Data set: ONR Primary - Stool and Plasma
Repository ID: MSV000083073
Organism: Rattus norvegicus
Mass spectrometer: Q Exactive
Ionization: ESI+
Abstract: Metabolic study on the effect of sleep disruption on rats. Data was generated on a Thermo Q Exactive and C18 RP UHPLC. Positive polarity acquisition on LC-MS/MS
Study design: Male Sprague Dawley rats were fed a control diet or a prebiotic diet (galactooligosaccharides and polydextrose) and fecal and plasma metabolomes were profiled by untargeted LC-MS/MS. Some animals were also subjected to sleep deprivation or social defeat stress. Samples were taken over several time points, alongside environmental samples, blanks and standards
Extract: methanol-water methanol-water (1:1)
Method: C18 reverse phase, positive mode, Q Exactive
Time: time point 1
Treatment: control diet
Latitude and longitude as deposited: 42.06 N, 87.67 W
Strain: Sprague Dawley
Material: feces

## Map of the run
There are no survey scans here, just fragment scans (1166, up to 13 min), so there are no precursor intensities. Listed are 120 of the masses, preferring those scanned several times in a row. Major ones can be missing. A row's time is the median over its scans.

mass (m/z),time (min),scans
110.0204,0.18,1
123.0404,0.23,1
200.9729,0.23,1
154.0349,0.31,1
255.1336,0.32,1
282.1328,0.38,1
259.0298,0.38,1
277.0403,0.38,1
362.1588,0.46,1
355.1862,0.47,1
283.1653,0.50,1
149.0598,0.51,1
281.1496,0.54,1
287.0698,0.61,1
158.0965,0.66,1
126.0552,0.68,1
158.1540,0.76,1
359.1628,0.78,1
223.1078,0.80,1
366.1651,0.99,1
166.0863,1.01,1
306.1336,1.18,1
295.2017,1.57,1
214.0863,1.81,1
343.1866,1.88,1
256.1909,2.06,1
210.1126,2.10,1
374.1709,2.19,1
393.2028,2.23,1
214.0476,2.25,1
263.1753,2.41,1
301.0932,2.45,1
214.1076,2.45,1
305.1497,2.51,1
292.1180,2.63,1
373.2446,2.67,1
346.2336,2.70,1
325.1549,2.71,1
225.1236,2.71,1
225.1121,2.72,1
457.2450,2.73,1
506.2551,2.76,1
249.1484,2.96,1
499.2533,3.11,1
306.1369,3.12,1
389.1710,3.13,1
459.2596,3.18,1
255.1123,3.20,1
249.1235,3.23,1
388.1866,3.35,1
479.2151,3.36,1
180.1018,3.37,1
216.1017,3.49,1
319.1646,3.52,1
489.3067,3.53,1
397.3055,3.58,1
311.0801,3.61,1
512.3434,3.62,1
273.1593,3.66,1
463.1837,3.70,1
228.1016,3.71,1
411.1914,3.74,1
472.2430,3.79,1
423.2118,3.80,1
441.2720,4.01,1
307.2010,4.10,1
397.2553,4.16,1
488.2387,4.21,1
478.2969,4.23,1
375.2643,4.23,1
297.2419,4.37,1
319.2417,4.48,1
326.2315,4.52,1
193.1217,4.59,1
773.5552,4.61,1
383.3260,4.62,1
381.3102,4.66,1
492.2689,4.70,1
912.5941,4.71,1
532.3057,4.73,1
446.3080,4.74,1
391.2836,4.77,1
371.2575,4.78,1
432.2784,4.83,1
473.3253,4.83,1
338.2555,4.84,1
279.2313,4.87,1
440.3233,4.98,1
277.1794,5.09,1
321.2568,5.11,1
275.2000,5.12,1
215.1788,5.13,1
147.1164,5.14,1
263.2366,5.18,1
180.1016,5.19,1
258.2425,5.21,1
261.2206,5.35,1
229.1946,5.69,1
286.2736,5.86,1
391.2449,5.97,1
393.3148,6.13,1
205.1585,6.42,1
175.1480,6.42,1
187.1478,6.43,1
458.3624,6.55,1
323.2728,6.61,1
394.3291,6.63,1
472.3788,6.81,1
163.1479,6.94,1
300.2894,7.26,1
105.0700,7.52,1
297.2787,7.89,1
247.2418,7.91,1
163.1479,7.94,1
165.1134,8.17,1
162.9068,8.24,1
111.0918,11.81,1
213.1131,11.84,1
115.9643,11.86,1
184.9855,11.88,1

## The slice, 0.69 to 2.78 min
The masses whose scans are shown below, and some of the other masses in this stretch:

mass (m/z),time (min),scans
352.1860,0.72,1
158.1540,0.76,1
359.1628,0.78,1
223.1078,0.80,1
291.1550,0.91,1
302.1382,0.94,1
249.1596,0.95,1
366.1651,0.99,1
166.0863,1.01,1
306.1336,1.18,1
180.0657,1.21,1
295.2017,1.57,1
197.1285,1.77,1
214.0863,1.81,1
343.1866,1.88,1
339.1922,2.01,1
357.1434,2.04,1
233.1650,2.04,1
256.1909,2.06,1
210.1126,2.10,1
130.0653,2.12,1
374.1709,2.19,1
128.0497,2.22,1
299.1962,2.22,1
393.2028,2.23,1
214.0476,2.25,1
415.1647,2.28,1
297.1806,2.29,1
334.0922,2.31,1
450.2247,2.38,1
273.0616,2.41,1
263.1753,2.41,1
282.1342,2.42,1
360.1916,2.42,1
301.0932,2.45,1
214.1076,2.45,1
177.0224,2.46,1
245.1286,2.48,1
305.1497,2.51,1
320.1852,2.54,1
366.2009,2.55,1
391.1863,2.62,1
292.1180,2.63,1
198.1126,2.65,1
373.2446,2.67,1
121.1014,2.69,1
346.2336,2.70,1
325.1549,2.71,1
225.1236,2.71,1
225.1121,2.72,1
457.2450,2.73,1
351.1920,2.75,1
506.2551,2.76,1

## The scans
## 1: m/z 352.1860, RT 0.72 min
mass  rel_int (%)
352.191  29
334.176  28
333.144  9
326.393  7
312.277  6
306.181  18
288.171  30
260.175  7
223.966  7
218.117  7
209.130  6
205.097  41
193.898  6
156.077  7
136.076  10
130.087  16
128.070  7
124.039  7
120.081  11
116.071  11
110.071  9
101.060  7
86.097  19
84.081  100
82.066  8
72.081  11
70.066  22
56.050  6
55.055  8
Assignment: Composition C17H26N3O5+; not identified further. Estimated probability 0.98.
Peaks: m/z 352.191 C17H26N3O5+ (precursor) | m/z 334.176 C17H24N3O4+ | m/z 306.181 C16H24N3O3+ | m/z 288.171 C16H22N3O2+ | m/z 205.097 C11H13N2O2+ | m/z 156.077 C6H10N3O2+ | m/z 136.076 C8H10NO+ | m/z 130.087 C6H12NO2+ | m/z 128.070 C6H10NO2+ | m/z 124.039 C6H6NO2+ | m/z 120.081 C8H10N+ | m/z 116.071 C5H10NO2+ | m/z 110.071 C5H8N3+ | m/z 101.060 C5H9O2+ | m/z 86.097 C5H12N+ | m/z 84.081 C5H10N+ | m/z 82.066 C5H8N+ | m/z 72.081 C4H10N+ | m/z 70.066 C4H8N+ | m/z 56.050 C3H6N+ | m/z 55.055 C4H7+

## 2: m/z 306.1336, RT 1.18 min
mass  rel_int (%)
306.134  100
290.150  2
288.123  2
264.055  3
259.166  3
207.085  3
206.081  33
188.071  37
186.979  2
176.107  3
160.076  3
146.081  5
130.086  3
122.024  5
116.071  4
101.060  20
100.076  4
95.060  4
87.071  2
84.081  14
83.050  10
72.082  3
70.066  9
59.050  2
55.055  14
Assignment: Ion formula probably C16H20NO5+. Estimated probability 0.70.
Peaks: m/z 306.134 C16H20NO5+ (precursor) | m/z 288.123 C16H18NO4+ | m/z 206.081 C11H12NO3+ | m/z 188.071 C11H10NO2+ | m/z 176.107 C11H14NO+ | m/z 160.076 C10H10NO+ | m/z 146.081 C6H12NO3+ | m/z 130.086 C6H12NO2+ | m/z 122.024 C6H4NO2+ | m/z 116.071 C5H10NO2+ | m/z 101.060 C5H9O2+ | m/z 100.076 C5H10NO+ | m/z 84.081 C5H10N+ | m/z 83.050 C5H7O+ | m/z 72.082 C4H10N+ | m/z 70.066 C4H8N+ | m/z 59.050 C3H7O+ | m/z 55.055 C4H7+

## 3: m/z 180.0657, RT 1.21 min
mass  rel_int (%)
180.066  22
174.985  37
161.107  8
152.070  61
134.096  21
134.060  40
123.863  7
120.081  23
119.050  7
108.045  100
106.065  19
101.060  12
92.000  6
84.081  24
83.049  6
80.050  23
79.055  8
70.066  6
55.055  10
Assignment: Composition C9H10NO3+; not identified further. Estimated probability 0.99.
Peaks: m/z 180.066 C9H10NO3+ (precursor) | m/z 152.070 C8H10NO2+ | m/z 134.060 C8H8NO+ | m/z 119.050 C8H7O+ | m/z 108.045 C6H6NO+ | m/z 106.065 C7H8N+ | m/z 83.049 C5H7O+ | m/z 80.050 C5H6N+ | m/z 79.055 C6H7+ | m/z 55.055 C4H7+

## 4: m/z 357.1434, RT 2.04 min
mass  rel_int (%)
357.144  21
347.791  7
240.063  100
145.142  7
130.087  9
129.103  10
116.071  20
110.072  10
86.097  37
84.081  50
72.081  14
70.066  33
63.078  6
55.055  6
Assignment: By mass alone: 130.087 C6H12NO2+, 129.103 C6H13N2O+, 116.071 C5H10NO2+, 110.072 C5H8N3+, 86.097 C5H12N+, 84.081 C5H10N+, 72.081 C4H10N+, 70.066 C4H8N+. Often a marker: 86.097 (leucine or isoleucine immonium), 84.081 (lysine or pipecolate immonium), 70.066 (proline immonium); isomers are possible. No formula scored well. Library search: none.

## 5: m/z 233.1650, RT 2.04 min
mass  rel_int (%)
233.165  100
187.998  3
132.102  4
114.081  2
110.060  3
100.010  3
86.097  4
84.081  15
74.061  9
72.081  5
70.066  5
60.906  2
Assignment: Ion C14H21N2O+, likely [M+H]+ of C14H20N2O; structure open. A better scan would help confirm this. Estimated probability 0.74.
Chance of each structure for C14H20N2O [M+H]+: Cc1cccc(C)c1NC(=O)C1CCCCN1 0.08 | Pyrrocaine, Cc1cccc(C)c1NC(=O)CN1CCCC1 0.03 | not listed 0.89
Peaks: m/z 233.165 C14H21N2O+ (precursor) | m/z 110.060 C6H8NO+ | m/z 86.097 C5H12N+ | m/z 84.081 C5H10N+ | m/z 74.061 C3H8NO+ | m/z 72.081 C4H10N+ | m/z 70.066 C4H8N+

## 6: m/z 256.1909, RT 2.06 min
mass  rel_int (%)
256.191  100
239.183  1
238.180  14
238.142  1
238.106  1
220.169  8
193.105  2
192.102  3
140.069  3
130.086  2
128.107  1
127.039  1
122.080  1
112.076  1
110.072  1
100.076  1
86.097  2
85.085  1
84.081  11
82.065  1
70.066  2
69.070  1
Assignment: Composition C14H26NO3+; not identified further. A better scan would help confirm this. Estimated probability 0.91.
Peaks: m/z 256.191 C14H26NO3+ (precursor) | m/z 238.180 C14H24NO2+ | m/z 220.169 C14H22NO+ | m/z 130.086 C6H12NO2+ | m/z 128.107 C7H14NO+ | m/z 127.039 C6H7O3+ | m/z 112.076 C6H10NO+ | m/z 100.076 C5H10NO+ | m/z 86.097 C5H12N+ | m/z 84.081 C5H10N+ | m/z 82.065 C5H8N+ | m/z 70.066 C4H8N+ | m/z 69.070 C5H9+

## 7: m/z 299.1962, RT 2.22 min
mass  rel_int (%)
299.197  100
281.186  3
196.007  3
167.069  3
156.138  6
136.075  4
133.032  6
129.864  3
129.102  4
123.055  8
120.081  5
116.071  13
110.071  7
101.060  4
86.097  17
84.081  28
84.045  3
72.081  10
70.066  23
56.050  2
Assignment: Ion formula probably C15H27N2O4+. Estimated probability 0.68.
Peaks: m/z 299.197 C15H27N2O4+ (precursor) | m/z 281.186 C15H25N2O3+ | m/z 156.138 C9H18NO+ | m/z 136.075 C8H10NO+ | m/z 129.102 C6H13N2O+ | m/z 123.055 C6H7N2O+ | m/z 120.081 C8H10N+ | m/z 116.071 C5H10NO2+ | m/z 101.060 C5H9O2+ | m/z 86.097 C5H12N+ | m/z 84.081 C5H10N+ | m/z 84.045 C4H6NO+ | m/z 72.081 C4H10N+ | m/z 70.066 C4H8N+ | m/z 56.050 C3H6N+

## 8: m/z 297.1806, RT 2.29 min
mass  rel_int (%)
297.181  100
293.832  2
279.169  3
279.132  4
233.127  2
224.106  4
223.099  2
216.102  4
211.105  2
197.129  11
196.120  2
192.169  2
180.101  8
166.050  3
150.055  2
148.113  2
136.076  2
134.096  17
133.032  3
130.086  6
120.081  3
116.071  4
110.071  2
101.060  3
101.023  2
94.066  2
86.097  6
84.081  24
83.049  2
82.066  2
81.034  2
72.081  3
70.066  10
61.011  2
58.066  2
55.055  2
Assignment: Ion formula probably C15H25N2O4+. This ion alone may not settle the call. Estimated probability 0.88.
Peaks: m/z 297.181 C15H25N2O4+ (precursor) | m/z 224.106 C12H16O4+• | m/z 216.102 C13H14NO2+ | m/z 197.129 C10H17N2O2+ | m/z 180.101 C10H14NO2+ | m/z 166.050 C8H8NO3+ | m/z 150.055 C8H8NO2+ | m/z 148.113 C10H14N+ | m/z 136.076 C8H10NO+ | m/z 134.096 C9H12N+ | m/z 130.086 C6H12NO2+ | m/z 120.081 C8H10N+ | m/z 116.071 C5H10NO2+ | m/z 101.060 C5H9O2+ | m/z 101.023 C4H5O3+ | m/z 94.066 C6H8N+ | m/z 86.097 C5H12N+ | m/z 84.081 C5H10N+ | m/z 83.049 C5H7O+ | m/z 82.066 C5H8N+ | m/z 81.034 C5H5O+ | m/z 72.081 C4H10N+ | m/z 70.066 C4H8N+ | m/z 58.066 C3H8N+ | m/z 55.055 C4H7+

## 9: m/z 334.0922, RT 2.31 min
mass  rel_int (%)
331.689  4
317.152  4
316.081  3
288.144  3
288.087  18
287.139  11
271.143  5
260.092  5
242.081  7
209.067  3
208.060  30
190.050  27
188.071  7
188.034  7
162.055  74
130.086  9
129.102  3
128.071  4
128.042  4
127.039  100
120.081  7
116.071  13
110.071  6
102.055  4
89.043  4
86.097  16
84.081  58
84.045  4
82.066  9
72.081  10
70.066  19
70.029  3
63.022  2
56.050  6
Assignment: Level 4: C16H15NO7 | [M+H]+.
Peaks: m/z 288.087 C15H14NO5+ | m/z 260.092 C14H14NO4+ | m/z 242.081 C14H12NO3+ | m/z 208.060 C10H10NO4+ | m/z 190.050 C10H8NO3+ | m/z 188.071 C11H10NO2+ | m/z 188.034 C10H6NO3+ | m/z 162.055 C9H8NO2+ | m/z 127.039 C6H7O3+ | m/z 120.081 C8H10N+ | m/z 116.071 C5H10NO2+ | m/z 84.081 C5H10N+ | m/z 84.045 C4H6NO+ | m/z 82.066 C5H8N+ | m/z 72.081 C4H10N+ | m/z 70.066 C4H8N+ | m/z 56.050 C3H6N+

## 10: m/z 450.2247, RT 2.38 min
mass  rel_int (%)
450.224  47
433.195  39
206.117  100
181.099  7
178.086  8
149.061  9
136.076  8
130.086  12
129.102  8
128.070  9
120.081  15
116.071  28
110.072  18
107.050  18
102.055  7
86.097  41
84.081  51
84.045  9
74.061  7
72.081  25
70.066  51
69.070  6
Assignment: By mass alone: 136.076 C8H10NO+, 120.081 C8H10N+, 116.071 C5H10NO2+, 110.072 C5H8N3+, 107.050 C7H7O+, 102.055 C4H8NO2+, 86.097 C5H12N+, 84.081 C5H10N+, 84.045 C4H6NO+, 72.081 C4H10N+, 69.070 C5H9+. Often a marker: 120.081 (phenylalanine immonium), 110.072 (histidine immonium), 86.097 (leucine or isoleucine immonium); isomers are possible. No formula scored well. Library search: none.

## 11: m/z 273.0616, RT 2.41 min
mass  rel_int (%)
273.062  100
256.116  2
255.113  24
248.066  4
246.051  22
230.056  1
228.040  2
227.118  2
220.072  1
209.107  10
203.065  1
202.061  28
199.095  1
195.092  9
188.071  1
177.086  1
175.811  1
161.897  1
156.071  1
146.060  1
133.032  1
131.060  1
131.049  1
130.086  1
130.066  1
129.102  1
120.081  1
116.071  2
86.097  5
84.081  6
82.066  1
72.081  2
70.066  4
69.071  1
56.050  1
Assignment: Ion formula probably C12H9N4O4+. A better scan would help confirm this.

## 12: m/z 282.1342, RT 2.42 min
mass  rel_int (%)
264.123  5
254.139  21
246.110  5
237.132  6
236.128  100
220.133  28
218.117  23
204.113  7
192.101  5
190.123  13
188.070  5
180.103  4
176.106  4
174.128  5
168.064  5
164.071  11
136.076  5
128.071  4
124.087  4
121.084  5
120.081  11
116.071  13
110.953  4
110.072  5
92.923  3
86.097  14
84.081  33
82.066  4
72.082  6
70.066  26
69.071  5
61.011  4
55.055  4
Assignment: Ion C14H20NO5+, likely [M+H]+ of C14H19NO5; structure open. Estimated probability 0.96. Class: Carboxylic acids and derivatives.
Peaks: m/z 264.123 C14H18NO4+ | m/z 254.139 C13H20NO4+ | m/z 236.128 C13H18NO3+ | m/z 220.133 C13H18NO2+ | m/z 192.101 C11H14NO2+ | m/z 190.123 C12H16NO+ | m/z 188.070 C11H10NO2+ | m/z 180.103 C10H14NO2+ | m/z 174.128 C12H16N+ | m/z 164.071 C9H10NO2+ | m/z 136.076 C8H10NO+ | m/z 120.081 C8H10N+ | m/z 116.071 C5H10NO2+ | m/z 86.097 C5H12N+ | m/z 84.081 C5H10N+ | m/z 82.066 C5H8N+ | m/z 72.082 C4H10N+ | m/z 70.066 C4H8N+ | m/z 69.071 C5H9+ | m/z 55.055 C4H7+

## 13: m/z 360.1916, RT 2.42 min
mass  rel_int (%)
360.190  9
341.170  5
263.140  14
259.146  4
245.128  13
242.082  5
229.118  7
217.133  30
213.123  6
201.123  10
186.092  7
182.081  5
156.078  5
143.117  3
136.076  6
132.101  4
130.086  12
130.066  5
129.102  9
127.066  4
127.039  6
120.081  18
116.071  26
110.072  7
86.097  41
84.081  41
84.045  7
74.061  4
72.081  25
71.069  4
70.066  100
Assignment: Ion C19H26N3O4+, likely [M+H]+ of C19H25N3O4; structure open. Estimated probability 0.86.
Chance of each structure for C19H25N3O4 [M+H]+: Pro-Phe-Pro, O=C(NC(Cc1ccccc1)C(=O)N1CCCC1C(=O)O)C1CCCN1 0.49 | Phe-Pro-Pro, NC(Cc1ccccc1)C(=O)N1CCCC1C(=O)N1CCCC1C(=O)O 0.06 | not listed 0.45
Peaks: m/z 360.190 C19H26N3O4+ (precursor) | m/z 263.140 C14H19N2O3+ | m/z 242.082 C14H12NO3+ | m/z 229.118 C10H17N2O4+ | m/z 217.133 C13H17N2O+ | m/z 201.123 C9H17N2O3+ | m/z 186.092 C12H12NO+ | m/z 182.081 C9H12NO3+ | m/z 156.078 C6H10N3O2+ | m/z 136.076 C8H10NO+ | m/z 130.086 C6H12NO2+ | m/z 130.066 C9H8N+ | m/z 129.102 C6H13N2O+ | m/z 127.039 C6H7O3+ | m/z 120.081 C8H10N+ | m/z 116.071 C5H10NO2+ | m/z 110.072 C5H8N3+ | m/z 86.097 C5H12N+ | m/z 84.081 C5H10N+ | m/z 84.045 C4H6NO+ | m/z 72.081 C4H10N+ | m/z 70.066 C4H8N+

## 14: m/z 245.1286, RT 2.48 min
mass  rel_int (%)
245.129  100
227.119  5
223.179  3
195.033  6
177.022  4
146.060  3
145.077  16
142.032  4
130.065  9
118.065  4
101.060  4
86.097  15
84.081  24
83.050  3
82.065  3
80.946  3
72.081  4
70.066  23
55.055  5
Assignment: Ion formula probably C14H17N2O2+. Estimated probability 0.81.
Peaks: m/z 245.129 C14H17N2O2+ (precursor) | m/z 146.060 C9H8NO+ | m/z 145.077 C9H9N2+ | m/z 130.065 C9H8N+ | m/z 118.065 C8H8N+ | m/z 101.060 C5H9O2+ | m/z 86.097 C5H12N+ | m/z 84.081 C5H10N+ | m/z 83.050 C5H7O+ | m/z 82.065 C5H8N+ | m/z 72.081 C4H10N+ | m/z 70.066 C4H8N+ | m/z 55.055 C4H7+

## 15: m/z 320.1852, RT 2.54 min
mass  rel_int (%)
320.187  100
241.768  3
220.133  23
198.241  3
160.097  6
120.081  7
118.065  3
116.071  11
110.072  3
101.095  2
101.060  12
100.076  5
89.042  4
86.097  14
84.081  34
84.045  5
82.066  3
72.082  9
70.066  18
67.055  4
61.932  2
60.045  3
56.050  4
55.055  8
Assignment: Composition C18H26NO4+; not identified further. Estimated probability 0.94.
Peaks: m/z 320.187 C18H26NO4+ (precursor) | m/z 220.133 C13H18NO2+ | m/z 160.097 C7H14NO3+ | m/z 120.081 C8H10N+ | m/z 118.065 C8H8N+ | m/z 116.071 C5H10NO2+ | m/z 101.095 C6H13O+ | m/z 101.060 C5H9O2+ | m/z 100.076 C5H10NO+ | m/z 86.097 C5H12N+ | m/z 84.081 C5H10N+ | m/z 84.045 C4H6NO+ | m/z 82.066 C5H8N+ | m/z 72.082 C4H10N+ | m/z 70.066 C4H8N+ | m/z 67.055 C5H7+ | m/z 60.045 C2H6NO+ | m/z 56.050 C3H6N+ | m/z 55.055 C4H7+

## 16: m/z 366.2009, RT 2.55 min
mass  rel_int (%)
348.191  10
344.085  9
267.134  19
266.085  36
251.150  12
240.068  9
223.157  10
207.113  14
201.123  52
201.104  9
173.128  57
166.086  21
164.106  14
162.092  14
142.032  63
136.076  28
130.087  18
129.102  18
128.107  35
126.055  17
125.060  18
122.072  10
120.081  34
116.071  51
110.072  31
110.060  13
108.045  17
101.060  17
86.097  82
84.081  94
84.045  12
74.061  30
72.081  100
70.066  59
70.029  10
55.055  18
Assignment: [M+H]+ of C18H27N3O5; a weak lead is Thr-Val-Phe, CC(C)C(NC(=O)C(N)C(C)O)C(=O)NC(Cc1ccccc1)C(=O)O or something close to it. Estimated probability 0.52.
Peaks: m/z 348.191 C18H26N3O4+ | m/z 267.134 C13H19N2O4+ | m/z 223.157 C13H21NO2+• | m/z 207.113 C11H15N2O2+ | m/z 201.123 C9H17N2O3+ | m/z 173.128 C8H17N2O2+ | m/z 166.086 C9H12NO2+ | m/z 164.106 C10H14NO+ | m/z 162.092 C10H12NO+ | m/z 136.076 C8H10NO+ | m/z 130.087 C6H12NO2+ | m/z 129.102 C6H13N2O+ | m/z 128.107 C7H14NO+ | m/z 126.055 C6H8NO2+ | m/z 125.060 C7H9O2+ | m/z 122.072 C6H8N3+ | m/z 120.081 C8H10N+ | m/z 116.071 C5H10NO2+ | m/z 110.072 C5H8N3+ | m/z 110.060 C6H8NO+ | m/z 108.045 C6H6NO+ | m/z 101.060 C5H9O2+ | m/z 86.097 C5H12N+ | m/z 84.081 C5H10N+ | m/z 84.045 C4H6NO+ | m/z 74.061 C3H8NO+ | m/z 72.081 C4H10N+ | m/z 70.066 C4H8N+ | m/z 70.029 C3H4NO+ | m/z 55.055 C4H7+

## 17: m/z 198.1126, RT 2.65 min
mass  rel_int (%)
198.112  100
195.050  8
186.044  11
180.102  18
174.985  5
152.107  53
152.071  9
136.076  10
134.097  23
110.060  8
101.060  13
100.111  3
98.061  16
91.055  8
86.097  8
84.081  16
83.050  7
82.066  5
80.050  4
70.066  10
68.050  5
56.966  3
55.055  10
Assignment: Ion C10H16NO3+, likely [M+H]+ of C10H15NO3; structure open. Estimated probability 0.84.
Peaks: m/z 198.112 C10H16NO3+ (precursor) | m/z 180.102 C10H14NO2+ | m/z 152.107 C9H14NO+ | m/z 152.071 C8H10NO2+ | m/z 136.076 C8H10NO+ | m/z 134.097 C9H12N+ | m/z 110.060 C6H8NO+ | m/z 101.060 C5H9O2+ | m/z 98.061 C5H8NO+ | m/z 91.055 C7H7+ | m/z 86.097 C5H12N+ | m/z 84.081 C5H10N+ | m/z 83.050 C5H7O+ | m/z 82.066 C5H8N+ | m/z 80.050 C5H6N+ | m/z 70.066 C4H8N+ | m/z 68.050 C4H6N+ | m/z 55.055 C4H7+

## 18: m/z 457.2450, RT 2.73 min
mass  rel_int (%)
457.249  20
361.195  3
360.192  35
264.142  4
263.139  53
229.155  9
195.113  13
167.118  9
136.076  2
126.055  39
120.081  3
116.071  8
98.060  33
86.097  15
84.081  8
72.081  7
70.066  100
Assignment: Ion C24H33N4O5+, likely [M+H]+ of C24H32N4O5; structure open. Estimated probability 0.99. Class: Polypeptides.
Chance of each structure for C24H32N4O5 [M+H]+: O=C(O)C(Cc1ccccc1)NC(=O)C1CCCN1C(=O)C1CCCN1C(=O)C1CCCN1 (in silico) 0.22 | not listed 0.78
Peaks: m/z 457.249 C24H33N4O5+ (precursor) | m/z 360.192 C19H26N3O4+ | m/z 263.139 C14H19N2O3+ | m/z 229.155 C11H21N2O3+ | m/z 195.113 C10H15N2O2+ | m/z 167.118 C9H15N2O+ | m/z 126.055 C6H8NO2+ | m/z 116.071 C5H10NO2+ | m/z 98.060 C5H8NO+ | m/z 86.097 C5H12N+ | m/z 84.081 C5H10N+ | m/z 72.081 C4H10N+ | m/z 70.066 C4H8N+

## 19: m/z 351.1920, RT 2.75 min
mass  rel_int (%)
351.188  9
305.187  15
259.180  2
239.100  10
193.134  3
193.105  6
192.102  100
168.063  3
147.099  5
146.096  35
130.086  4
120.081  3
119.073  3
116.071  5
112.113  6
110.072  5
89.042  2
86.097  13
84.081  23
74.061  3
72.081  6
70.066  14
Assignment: Ion C18H27N2O5+, likely [M+H]+ of C18H26N2O5; structure open. Estimated probability 0.94. Class: Carboxylic acids and derivatives.
Chance of each structure for C18H26N2O5 [M+H]+: CC(C)CC(NC(=O)C(C)NC(Cc1ccccc1)C(=O)O)C(=O)O (in silico) 0.07 | CCC(C)C(NC(=O)C(C)NC(Cc1ccccc1)C(=O)O)C(=O)O (in silico) 0.06 | not listed 0.87
Peaks: m/z 305.187 C17H25N2O3+ | m/z 192.102 C11H14NO2+ | m/z 146.096 C10H12N+ | m/z 116.071 C5H10NO2+ | m/z 112.113 C7H14N+ | m/z 86.097 C5H12N+ | m/z 84.081 C5H10N+ | m/z 72.081 C4H10N+ | m/z 70.066 C4H8N+

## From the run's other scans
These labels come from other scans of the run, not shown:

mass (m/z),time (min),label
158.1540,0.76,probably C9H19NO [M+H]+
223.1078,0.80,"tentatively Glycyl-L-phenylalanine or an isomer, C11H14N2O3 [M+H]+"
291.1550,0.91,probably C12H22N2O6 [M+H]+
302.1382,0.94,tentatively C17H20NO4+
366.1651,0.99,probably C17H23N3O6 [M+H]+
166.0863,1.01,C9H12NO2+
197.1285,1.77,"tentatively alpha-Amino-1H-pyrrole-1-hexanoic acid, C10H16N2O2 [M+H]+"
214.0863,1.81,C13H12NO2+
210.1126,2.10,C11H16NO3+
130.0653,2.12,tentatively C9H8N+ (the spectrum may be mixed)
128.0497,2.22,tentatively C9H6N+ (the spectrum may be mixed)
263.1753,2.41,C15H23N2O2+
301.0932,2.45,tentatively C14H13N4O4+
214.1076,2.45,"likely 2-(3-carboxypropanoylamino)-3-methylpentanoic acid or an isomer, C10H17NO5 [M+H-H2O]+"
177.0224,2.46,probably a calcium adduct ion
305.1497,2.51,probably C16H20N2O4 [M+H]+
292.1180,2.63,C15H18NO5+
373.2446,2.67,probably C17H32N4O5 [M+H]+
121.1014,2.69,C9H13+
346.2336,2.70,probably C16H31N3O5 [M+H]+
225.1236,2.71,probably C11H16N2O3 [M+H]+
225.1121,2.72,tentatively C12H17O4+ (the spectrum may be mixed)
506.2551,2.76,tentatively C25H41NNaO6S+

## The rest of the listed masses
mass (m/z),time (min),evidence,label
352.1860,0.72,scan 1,C17H26N3O5+
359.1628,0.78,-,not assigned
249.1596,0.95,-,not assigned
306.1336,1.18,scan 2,tentatively C16H20NO5+
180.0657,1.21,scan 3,C9H10NO3+
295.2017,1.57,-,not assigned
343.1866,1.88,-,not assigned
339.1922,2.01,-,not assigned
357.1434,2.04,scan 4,not assigned
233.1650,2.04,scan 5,probably C14H20N2O [M+H]+
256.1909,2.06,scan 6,probably C14H26NO3+
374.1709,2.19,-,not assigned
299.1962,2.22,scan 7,tentatively C15H27N2O4+
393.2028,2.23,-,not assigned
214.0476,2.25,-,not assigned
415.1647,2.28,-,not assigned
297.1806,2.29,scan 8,tentatively C15H25N2O4+
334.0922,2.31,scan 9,probably C16H15NO7 [M+H]+
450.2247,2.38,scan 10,not assigned
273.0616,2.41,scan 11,tentatively C12H9N4O4+
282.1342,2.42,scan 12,probably C14H19NO5 [M+H]+
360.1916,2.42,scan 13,probably C19H25N3O4 [M+H]+
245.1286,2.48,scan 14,tentatively C14H17N2O2+
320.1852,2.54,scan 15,C18H26NO4+
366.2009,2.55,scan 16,"tentatively Thr-Val-Phe or an isomer, C18H27N3O5 [M+H]+"
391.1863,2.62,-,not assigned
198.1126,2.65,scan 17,probably C10H15NO3 [M+H]+
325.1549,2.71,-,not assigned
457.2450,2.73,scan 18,probably C24H32N4O5 [M+H]+
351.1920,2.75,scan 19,probably C18H26N2O5 [M+H]+